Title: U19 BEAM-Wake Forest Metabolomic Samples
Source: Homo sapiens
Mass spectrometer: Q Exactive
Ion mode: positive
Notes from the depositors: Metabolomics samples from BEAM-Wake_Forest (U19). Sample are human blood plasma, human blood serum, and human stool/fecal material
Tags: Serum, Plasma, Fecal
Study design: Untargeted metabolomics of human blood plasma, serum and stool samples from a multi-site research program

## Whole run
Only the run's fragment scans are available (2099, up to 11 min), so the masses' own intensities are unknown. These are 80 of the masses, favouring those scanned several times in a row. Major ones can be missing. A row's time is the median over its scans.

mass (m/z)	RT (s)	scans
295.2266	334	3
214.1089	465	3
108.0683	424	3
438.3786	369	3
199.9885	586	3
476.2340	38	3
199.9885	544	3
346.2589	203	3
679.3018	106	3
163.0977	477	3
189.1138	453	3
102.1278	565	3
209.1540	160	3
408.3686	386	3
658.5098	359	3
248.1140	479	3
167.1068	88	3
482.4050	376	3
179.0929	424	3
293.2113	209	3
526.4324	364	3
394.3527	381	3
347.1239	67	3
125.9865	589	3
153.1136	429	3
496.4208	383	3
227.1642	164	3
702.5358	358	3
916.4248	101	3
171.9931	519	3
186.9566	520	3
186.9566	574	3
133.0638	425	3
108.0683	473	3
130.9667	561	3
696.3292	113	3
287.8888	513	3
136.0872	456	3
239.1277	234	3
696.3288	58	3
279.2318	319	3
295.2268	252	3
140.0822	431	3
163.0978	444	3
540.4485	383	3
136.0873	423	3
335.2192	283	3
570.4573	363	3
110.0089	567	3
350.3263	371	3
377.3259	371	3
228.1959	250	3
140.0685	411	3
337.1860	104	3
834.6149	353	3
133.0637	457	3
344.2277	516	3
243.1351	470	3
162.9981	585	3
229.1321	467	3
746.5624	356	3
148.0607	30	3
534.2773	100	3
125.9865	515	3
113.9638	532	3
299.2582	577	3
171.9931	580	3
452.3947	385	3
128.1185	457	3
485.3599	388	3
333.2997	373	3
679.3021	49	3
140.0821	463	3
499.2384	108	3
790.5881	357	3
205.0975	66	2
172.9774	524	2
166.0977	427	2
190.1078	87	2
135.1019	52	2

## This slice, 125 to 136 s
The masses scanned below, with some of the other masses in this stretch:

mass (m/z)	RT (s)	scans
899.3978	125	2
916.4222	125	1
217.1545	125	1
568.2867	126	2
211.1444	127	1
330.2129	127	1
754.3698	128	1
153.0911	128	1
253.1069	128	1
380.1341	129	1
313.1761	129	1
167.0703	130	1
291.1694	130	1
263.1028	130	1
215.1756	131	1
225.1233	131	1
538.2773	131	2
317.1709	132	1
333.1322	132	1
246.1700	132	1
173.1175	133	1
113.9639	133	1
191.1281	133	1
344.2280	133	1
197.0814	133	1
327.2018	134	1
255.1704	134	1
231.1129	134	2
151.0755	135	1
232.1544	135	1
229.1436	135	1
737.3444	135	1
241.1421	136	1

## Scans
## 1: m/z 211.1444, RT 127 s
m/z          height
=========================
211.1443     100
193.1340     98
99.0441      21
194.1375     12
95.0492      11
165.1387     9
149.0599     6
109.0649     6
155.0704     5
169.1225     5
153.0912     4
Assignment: Ion formula C11H19N2O2+; adduct and structure open. Estimated probability 1.00.
Peak formulas, by exact mass:
  211.1443 C11H19N2O2+ precursor
  193.1340 C11H17N2O+
  169.1225 C10H17O2+
  165.1387 C10H17N2+
  153.0912 C9H13O2+
  109.0649 C7H9O+
  99.0441 C5H7O2+
  95.0492 C6H7O+

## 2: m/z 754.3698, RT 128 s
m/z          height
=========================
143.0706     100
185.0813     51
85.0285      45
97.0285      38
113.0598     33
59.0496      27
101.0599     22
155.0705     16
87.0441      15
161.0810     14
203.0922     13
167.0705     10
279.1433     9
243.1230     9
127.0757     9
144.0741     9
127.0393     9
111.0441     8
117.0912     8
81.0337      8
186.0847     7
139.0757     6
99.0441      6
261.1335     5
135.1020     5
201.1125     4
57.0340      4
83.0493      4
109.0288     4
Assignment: Ion formula probably C30H60NO20+. This ion alone may not settle the call. Estimated probability 0.51.
Peak formulas, by exact mass:
  279.1433 C12H23O7+
  261.1335 C12H21O6+
  243.1230 C12H19O5+
  203.0922 C9H15O5+
  201.1125 C10H17O4+
  185.0813 C9H13O4+
  167.0705 C9H11O3+
  161.0810 C7H13O4+
  155.0705 C8H11O3+
  143.0706 C7H11O3+
  139.0757 C8H11O2+
  135.1020 C6H15O3+
  127.0757 C7H11O2+
  127.0393 C6H7O3+
  117.0912 C6H13O2+
  113.0598 C6H9O2+
  111.0441 C6H7O2+
  109.0288 C6H5O2+
  101.0599 C5H9O2+
  99.0441 C5H7O2+
  97.0285 C5H5O2+
  87.0441 C4H7O2+
  85.0285 C4H5O2+
  83.0493 C5H7O+
  81.0337 C5H5O+
  59.0496 C3H7O+
  57.0340 C3H5O+

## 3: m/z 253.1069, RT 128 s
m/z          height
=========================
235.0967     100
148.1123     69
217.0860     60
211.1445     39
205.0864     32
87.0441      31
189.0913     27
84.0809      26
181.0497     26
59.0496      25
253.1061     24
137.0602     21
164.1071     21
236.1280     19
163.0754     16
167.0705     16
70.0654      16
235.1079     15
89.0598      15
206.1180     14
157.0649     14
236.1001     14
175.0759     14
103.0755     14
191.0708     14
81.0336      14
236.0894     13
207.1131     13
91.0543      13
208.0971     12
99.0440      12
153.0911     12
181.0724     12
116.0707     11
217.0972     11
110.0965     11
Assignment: Losses from the precursor: H2O to 235.0967, 2 H2O to 217.0860, CH2O2 + H2O to 189.0913, C6H10O5 to 91.0543. Small ions: 148.1123 C10H14N+, 137.0602 C8H9O2+, 116.0707 C5H10NO2+, 110.0965 C7H12N+, 103.0755 C5H11O2+, 99.0440 C5H7O2+, 91.0543 C7H7+, 89.0598 C4H9O2+, 87.0441 C4H7O2+, 84.0809 C5H10N+, 81.0336 C5H5O+, 70.0654 C4H8N+, 59.0496 C3H7O+. No confident formula. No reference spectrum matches.

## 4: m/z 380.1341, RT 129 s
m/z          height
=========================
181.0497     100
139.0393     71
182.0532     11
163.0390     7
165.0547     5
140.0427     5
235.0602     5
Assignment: Ion C18H22NO8+, likely [M+NH4]+ of C18H18O8; structure open. Estimated probability 0.99.
Peak formulas, by exact mass:
  235.0602 C12H11O5+
  181.0497 C9H9O4+
  165.0547 C9H9O3+
  163.0390 C9H7O3+
  139.0393 C7H7O3+

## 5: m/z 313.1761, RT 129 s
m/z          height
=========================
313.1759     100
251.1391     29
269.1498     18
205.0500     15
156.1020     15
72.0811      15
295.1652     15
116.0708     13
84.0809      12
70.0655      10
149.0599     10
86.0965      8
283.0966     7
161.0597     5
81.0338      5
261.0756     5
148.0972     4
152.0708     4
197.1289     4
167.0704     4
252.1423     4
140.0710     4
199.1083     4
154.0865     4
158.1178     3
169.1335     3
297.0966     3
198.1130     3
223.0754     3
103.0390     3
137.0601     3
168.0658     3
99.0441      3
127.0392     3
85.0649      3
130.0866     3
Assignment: Ion formula probably C15H25N2O5+. This ion alone may not settle the call. Estimated probability 0.79.
Peak formulas, by exact mass:
  313.1759 C15H25N2O5+ precursor
  295.1652 C15H23N2O4+
  269.1498 C13H21N2O4+
  251.1391 C13H19N2O3+
  199.1083 C9H15N2O3+
  198.1130 C10H16NO3+
  197.1289 C10H17N2O2+
  169.1335 C9H17N2O+
  168.0658 C8H10NO3+
  167.0704 C9H11O3+
  161.0597 C10H9O2+
  158.1178 C8H16NO2+
  156.1020 C8H14NO2+
  154.0865 C8H12NO2+
  152.0708 C8H10NO2+
  149.0599 C9H9O2+
  148.0972 C6H14NO3+
  140.0710 C7H10NO2+
  137.0601 C8H9O2+
  130.0866 C6H12NO2+
  127.0392 C6H7O3+
  116.0708 C5H10NO2+
  103.0390 C4H7O3+
  99.0441 C5H7O2+
  86.0965 C5H12N+
  85.0649 C5H9O+
  84.0809 C5H10N+
  81.0338 C5H5O+
  72.0811 C4H10N+
  70.0655 C4H8N+

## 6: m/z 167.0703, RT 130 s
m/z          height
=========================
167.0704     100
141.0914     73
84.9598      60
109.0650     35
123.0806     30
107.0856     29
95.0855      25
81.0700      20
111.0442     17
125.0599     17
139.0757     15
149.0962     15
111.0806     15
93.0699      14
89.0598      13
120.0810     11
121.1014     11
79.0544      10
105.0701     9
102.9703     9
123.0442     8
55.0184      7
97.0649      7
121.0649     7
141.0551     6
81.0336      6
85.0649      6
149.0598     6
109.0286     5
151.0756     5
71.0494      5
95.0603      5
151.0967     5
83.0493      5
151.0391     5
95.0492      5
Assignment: Losses from the precursor: CO to 139.0757, C2H2O to 125.0599, CO2 to 123.0806, C3H2O3 to 81.0700. Small ions: 141.0551 C7H9O3+, 139.0757 C8H11O2+, 125.0599 C7H9O2+, 123.0806 C8H11O+, 123.0442 C7H7O2+, 121.0649 C8H9O+, 111.0806 C7H11O+, 111.0442 C6H7O2+, 109.0650 C7H9O+, 109.0286 C6H5O2+, 107.0856 C8H11+, 105.0701 C8H9+, 97.0649 C6H9O+, 95.0855 C7H11+, 95.0603 C5H7N2+, 95.0492 C6H7O+, 93.0699 C7H9+, 89.0598 C4H9O2+, 85.0649 C5H9O+, 83.0493 C5H7O+, 81.0700 C6H9+, 81.0336 C5H5O+, 79.0544 C6H7+, 71.0494 C4H7O+, 55.0184 C3H3O+. No confident formula. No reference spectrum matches.

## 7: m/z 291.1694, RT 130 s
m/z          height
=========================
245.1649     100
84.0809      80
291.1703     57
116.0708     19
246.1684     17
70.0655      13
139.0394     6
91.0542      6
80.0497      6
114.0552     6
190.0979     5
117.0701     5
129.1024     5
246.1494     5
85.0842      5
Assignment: Ion C16H23N2O3+, likely [M+H]+ of C16H22N2O3; structure open. Estimated probability 0.83. Class: Carboxylic acids and derivatives.
Chance of each structure for C16H22N2O3 [M+H]+:
  O=C(O)C(CCc1ccccc1)NC1CCCCNC1=O (in silico), p=15%
  other, p=85%
Peak formulas, by exact mass:
  291.1703 C16H23N2O3+ precursor
  246.1494 C15H20NO2+
  245.1649 C15H21N2O+
  139.0394 C7H7O3+
  129.1024 C6H13N2O+
  117.0701 C9H9+
  116.0708 C5H10NO2+
  114.0552 C5H8NO2+
  91.0542 C7H7+
  84.0809 C5H10N+
  80.0497 C5H6N+
  70.0655 C4H8N+

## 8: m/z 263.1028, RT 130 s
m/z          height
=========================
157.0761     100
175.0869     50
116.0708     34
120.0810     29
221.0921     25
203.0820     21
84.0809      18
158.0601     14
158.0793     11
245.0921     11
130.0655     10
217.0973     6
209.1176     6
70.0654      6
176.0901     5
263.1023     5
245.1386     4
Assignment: Ion C13H15N2O4+, likely [M+H]+ of C13H14N2O4; structure open. Estimated probability 0.96. Class: Indoles and derivatives.
Chance of each structure for C13H14N2O4 [M+H]+:
  CC(=O)N1C(C(=O)O)CC2(O)c3ccccc3NC12, p=40%
  2-acetamido-3-(2-oxo-1,3-dihydroindol-3-yl)propanoic acid, CC(=O)NC(CC1C(=O)Nc2ccccc21)C(=O)O, p=16%
  other, p=44%
Peak formulas, by exact mass:
  263.1023 C13H15N2O4+ precursor
  245.0921 C13H13N2O3+
  221.0921 C11H13N2O3+
  217.0973 C12H13N2O2+
  203.0820 C11H11N2O2+
  175.0869 C10H11N2O+
  158.0601 C10H8NO+
  157.0761 C10H9N2+
  130.0655 C9H8N+
  120.0810 C8H10N+
  116.0708 C5H10NO2+
  84.0809 C5H10N+
  70.0654 C4H8N+

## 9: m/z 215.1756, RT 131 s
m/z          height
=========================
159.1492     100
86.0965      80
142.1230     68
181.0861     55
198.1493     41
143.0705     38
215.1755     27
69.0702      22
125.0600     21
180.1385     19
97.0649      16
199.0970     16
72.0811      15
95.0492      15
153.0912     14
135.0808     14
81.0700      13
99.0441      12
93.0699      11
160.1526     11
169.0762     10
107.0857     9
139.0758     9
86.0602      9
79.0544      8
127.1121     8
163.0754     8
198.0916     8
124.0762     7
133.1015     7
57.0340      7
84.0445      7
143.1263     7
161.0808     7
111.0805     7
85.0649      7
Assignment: Ion C11H23N2O2+, likely [M+H]+ of C11H22N2O2; structure open. Estimated probability 0.96. Class: Carboxylic acids and derivatives.
Chance of each structure for C11H22N2O2 [M+H]+:
  N-[5-(propanoylamino)pentyl]propanamide, CCC(=O)NCCCCCNC(=O)CC, p=48%
  other, p=52%
Peak formulas, by exact mass:
  215.1755 C11H23N2O2+ precursor
  198.1493 C11H20NO2+
  180.1385 C11H18NO+
  159.1492 C8H19N2O+
  142.1230 C8H16NO+
  133.1015 C10H13+
  127.1121 C8H15O+
  111.0805 C7H11O+
  107.0857 C8H11+
  99.0441 C5H7O2+
  97.0649 C6H9O+
  95.0492 C6H7O+
  93.0699 C7H9+
  86.0965 C5H12N+
  86.0602 C4H8NO+
  85.0649 C5H9O+
  84.0445 C4H6NO+
  81.0700 C6H9+
  79.0544 C6H7+
  72.0811 C4H10N+
  69.0702 C5H9+
  57.0340 C3H5O+

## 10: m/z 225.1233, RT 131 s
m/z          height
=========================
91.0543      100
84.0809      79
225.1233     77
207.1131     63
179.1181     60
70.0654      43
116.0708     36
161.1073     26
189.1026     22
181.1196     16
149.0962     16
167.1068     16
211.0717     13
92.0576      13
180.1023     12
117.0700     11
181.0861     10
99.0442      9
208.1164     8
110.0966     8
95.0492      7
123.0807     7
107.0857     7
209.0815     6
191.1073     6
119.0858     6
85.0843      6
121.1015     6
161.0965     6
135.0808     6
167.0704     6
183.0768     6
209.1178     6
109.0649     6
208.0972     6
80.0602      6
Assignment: Ion C11H17N2O3+, likely [M+H]+ of C11H16N2O3; structure open. Estimated probability 0.84.
Peak formulas, by exact mass:
  225.1233 C11H17N2O3+ precursor
  208.0972 C11H14NO3+
  207.1131 C11H15N2O2+
  189.1026 C11H13N2O+
  183.0768 C8H11N2O3+
  181.0861 C10H13O3+
  180.1023 C10H14NO2+
  179.1181 C10H15N2O+
  167.1068 C10H15O2+
  167.0704 C9H11O3+
  161.1073 C10H13N2+
  149.0962 C10H13O+
  135.0808 C9H11O+
  123.0807 C8H11O+
  121.1015 C9H13+
  119.0858 C9H11+
  117.0700 C9H9+
  116.0708 C5H10NO2+
  110.0966 C7H12N+
  109.0649 C7H9O+
  107.0857 C8H11+
  99.0442 C5H7O2+
  95.0492 C6H7O+
  91.0543 C7H7+
  84.0809 C5H10N+
  70.0654 C4H8N+

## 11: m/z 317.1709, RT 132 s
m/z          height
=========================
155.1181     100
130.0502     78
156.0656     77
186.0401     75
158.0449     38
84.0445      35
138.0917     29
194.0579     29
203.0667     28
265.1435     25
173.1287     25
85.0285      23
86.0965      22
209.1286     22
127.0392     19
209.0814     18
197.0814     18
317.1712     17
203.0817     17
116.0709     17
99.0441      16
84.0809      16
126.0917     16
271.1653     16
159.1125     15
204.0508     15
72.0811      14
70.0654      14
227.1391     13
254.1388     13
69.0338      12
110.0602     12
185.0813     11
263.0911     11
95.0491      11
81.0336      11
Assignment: Ion formula probably C14H25N2O6+. Estimated probability 0.63.
Peak formulas, by exact mass:
  317.1712 C14H25N2O6+ precursor
  271.1653 C13H23N2O4+
  254.1388 C13H20NO4+
  227.1391 C11H19N2O3+
  209.1286 C11H17N2O2+
  209.0814 C11H13O4+
  204.0508 C7H10NO6+
  203.0817 C11H11N2O2+
  203.0667 C7H11N2O5+
  197.0814 C10H13O4+
  186.0401 C7H8NO5+
  185.0813 C9H13O4+
  173.1287 C8H17N2O2+
  159.1125 C7H15N2O2+
  158.0449 C6H8NO4+
  156.0656 C7H10NO3+
  155.1181 C8H15N2O+
  138.0917 C8H12NO+
  130.0502 C5H8NO3+
  127.0392 C6H7O3+
  126.0917 C7H12NO+
  116.0709 C5H10NO2+
  110.0602 C6H8NO+
  99.0441 C5H7O2+
  95.0491 C6H7O+
  86.0965 C5H12N+
  85.0285 C4H5O2+
  84.0809 C5H10N+
  84.0445 C4H6NO+
  81.0336 C5H5O+
  72.0811 C4H10N+
  70.0654 C4H8N+
  69.0338 C4H5O+

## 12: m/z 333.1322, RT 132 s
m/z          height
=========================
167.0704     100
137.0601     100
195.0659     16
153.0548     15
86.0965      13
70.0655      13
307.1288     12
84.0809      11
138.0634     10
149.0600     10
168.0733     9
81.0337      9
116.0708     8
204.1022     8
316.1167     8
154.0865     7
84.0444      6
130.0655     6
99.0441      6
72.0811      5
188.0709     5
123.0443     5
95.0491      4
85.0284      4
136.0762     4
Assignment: The ion at 167.0704 would be the monomer if this is a proton-bound dimer. Small ions: 154.0865 C8H12NO2+, 153.0548 C8H9O3+, 137.0601 C8H9O2+, 130.0655 C9H8N+, 116.0708 C5H10NO2+, 99.0441 C5H7O2+, 86.0965 C5H12N+, 84.0809 C5H10N+, 84.0444 C4H6NO+, 81.0337 C5H5O+, 72.0811 C4H10N+, 70.0655 C4H8N+. No confident formula. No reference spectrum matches.

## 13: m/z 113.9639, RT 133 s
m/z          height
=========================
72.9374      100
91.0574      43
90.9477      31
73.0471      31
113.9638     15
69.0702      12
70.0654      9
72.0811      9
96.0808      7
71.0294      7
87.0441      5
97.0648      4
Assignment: Likely iron adduct ion: FeC2H4NO+. Estimated probability 0.97.

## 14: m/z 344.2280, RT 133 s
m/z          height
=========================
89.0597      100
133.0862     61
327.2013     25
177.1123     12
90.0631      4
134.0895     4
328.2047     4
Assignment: [M+NH4]+ of C14H30O8: heptaethylene glycol, OCCOCCOCCOCCOCCOCCOCCO, or an isomer much like it. Estimated probability 0.98. Class: Organooxygen compounds.
Chance of each structure for C14H30O8 [M+NH4]+:
  heptaethylene glycol, OCCOCCOCCOCCOCCOCCOCCO, p=48%
  other, p=52%
Peak formulas, by exact mass:
  327.2013 C14H31O8+
  177.1123 C8H17O4+
  133.0862 C6H13O3+
  89.0597 C4H9O2+

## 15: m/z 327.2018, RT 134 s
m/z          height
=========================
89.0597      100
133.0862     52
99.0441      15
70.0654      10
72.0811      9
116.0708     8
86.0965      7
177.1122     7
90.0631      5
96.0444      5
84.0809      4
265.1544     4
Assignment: Comes out with scan 14, and together they fit one molecule, C14H30O8, as [M+NH4]+ there and [M+H]+ here. Going by this scan only: Small ions: 133.0862 C6H13O3+, 116.0708 C5H10NO2+, 99.0441 C5H7O2+, 89.0597 C4H9O2+, 86.0965 C5H12N+, 72.0811 C4H10N+, 70.0654 C4H8N+. No confident formula. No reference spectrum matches.

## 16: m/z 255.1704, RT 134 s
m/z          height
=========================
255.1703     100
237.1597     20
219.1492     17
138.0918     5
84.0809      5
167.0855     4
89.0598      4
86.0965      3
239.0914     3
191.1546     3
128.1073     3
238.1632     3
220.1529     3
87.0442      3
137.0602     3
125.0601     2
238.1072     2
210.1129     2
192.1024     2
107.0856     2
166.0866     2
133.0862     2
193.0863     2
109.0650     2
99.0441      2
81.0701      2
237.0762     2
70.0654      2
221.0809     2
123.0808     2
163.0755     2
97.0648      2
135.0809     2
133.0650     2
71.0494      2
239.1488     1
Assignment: Ion formula probably C13H23N2O3+. Estimated probability 0.85.
Peak formulas, by exact mass:
  255.1703 C13H23N2O3+ precursor
  237.1597 C13H21N2O2+
  219.1492 C13H19N2O+
  210.1129 C11H16NO3+
  192.1024 C11H14NO2+
  191.1546 C12H19N2+
  166.0866 C9H12NO2+
  163.0755 C10H11O2+
  138.0918 C8H12NO+
  137.0602 C8H9O2+
  135.0809 C9H11O+
  133.0650 C9H9O+
  128.1073 C7H14NO+
  125.0601 C7H9O2+
  123.0808 C8H11O+
  109.0650 C7H9O+
  107.0856 C8H11+
  99.0441 C5H7O2+
  97.0648 C6H9O+
  87.0442 C4H7O2+
  86.0965 C5H12N+
  84.0809 C5H10N+
  81.0701 C6H9+
  71.0494 C4H7O+
  70.0654 C4H8N+

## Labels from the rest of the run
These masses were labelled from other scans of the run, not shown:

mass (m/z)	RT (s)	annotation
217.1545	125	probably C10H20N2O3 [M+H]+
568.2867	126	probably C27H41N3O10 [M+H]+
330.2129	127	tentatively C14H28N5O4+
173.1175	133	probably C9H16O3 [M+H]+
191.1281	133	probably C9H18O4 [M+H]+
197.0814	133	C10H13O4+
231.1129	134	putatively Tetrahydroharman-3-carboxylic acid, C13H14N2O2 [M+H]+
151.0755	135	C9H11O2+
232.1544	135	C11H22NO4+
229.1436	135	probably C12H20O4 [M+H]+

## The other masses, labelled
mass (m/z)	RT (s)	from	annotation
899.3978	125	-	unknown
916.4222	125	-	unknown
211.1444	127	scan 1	C11H19N2O2+
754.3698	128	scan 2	tentatively C30H60NO20+
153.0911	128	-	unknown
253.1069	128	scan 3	unknown
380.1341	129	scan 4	probably C18H18O8 [M+NH4]+
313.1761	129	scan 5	tentatively C15H25N2O5+
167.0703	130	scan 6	unknown
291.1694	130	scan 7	probably C16H22N2O3 [M+H]+
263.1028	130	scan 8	probably C13H14N2O4 [M+H]+
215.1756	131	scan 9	probably C11H22N2O2 [M+H]+
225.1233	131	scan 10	probably C11H16N2O3 [M+H]+
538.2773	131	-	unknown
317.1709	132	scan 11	tentatively C14H25N2O6+
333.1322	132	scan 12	unknown
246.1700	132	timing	probably [M+NH4]+ of the molecule that gives 229.1436 (C12H20O4)
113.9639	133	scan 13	probably an iron adduct ion
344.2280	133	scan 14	heptaethylene glycol or an isomer, C14H30O8 [M+NH4]+, usually a lab contaminant
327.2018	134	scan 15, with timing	probably [M+H]+ of the molecule that gives 344.2280 (heptaethylene glycol or an isomer), usually a lab contaminant
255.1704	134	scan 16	tentatively C13H23N2O3+
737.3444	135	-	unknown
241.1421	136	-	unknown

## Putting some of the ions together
- At 133 s, 2 masses probably come from one molecule, heptaethylene glycol or an isomer (C14H30O8), usually a lab contaminant: 344.2280 [M+NH4]+ and 327.2018 [M+H]+.
- At 135 s, 2 masses probably come from one molecule, C12H20O4: 229.1436 [M+H]+ and 246.1700 [M+NH4]+.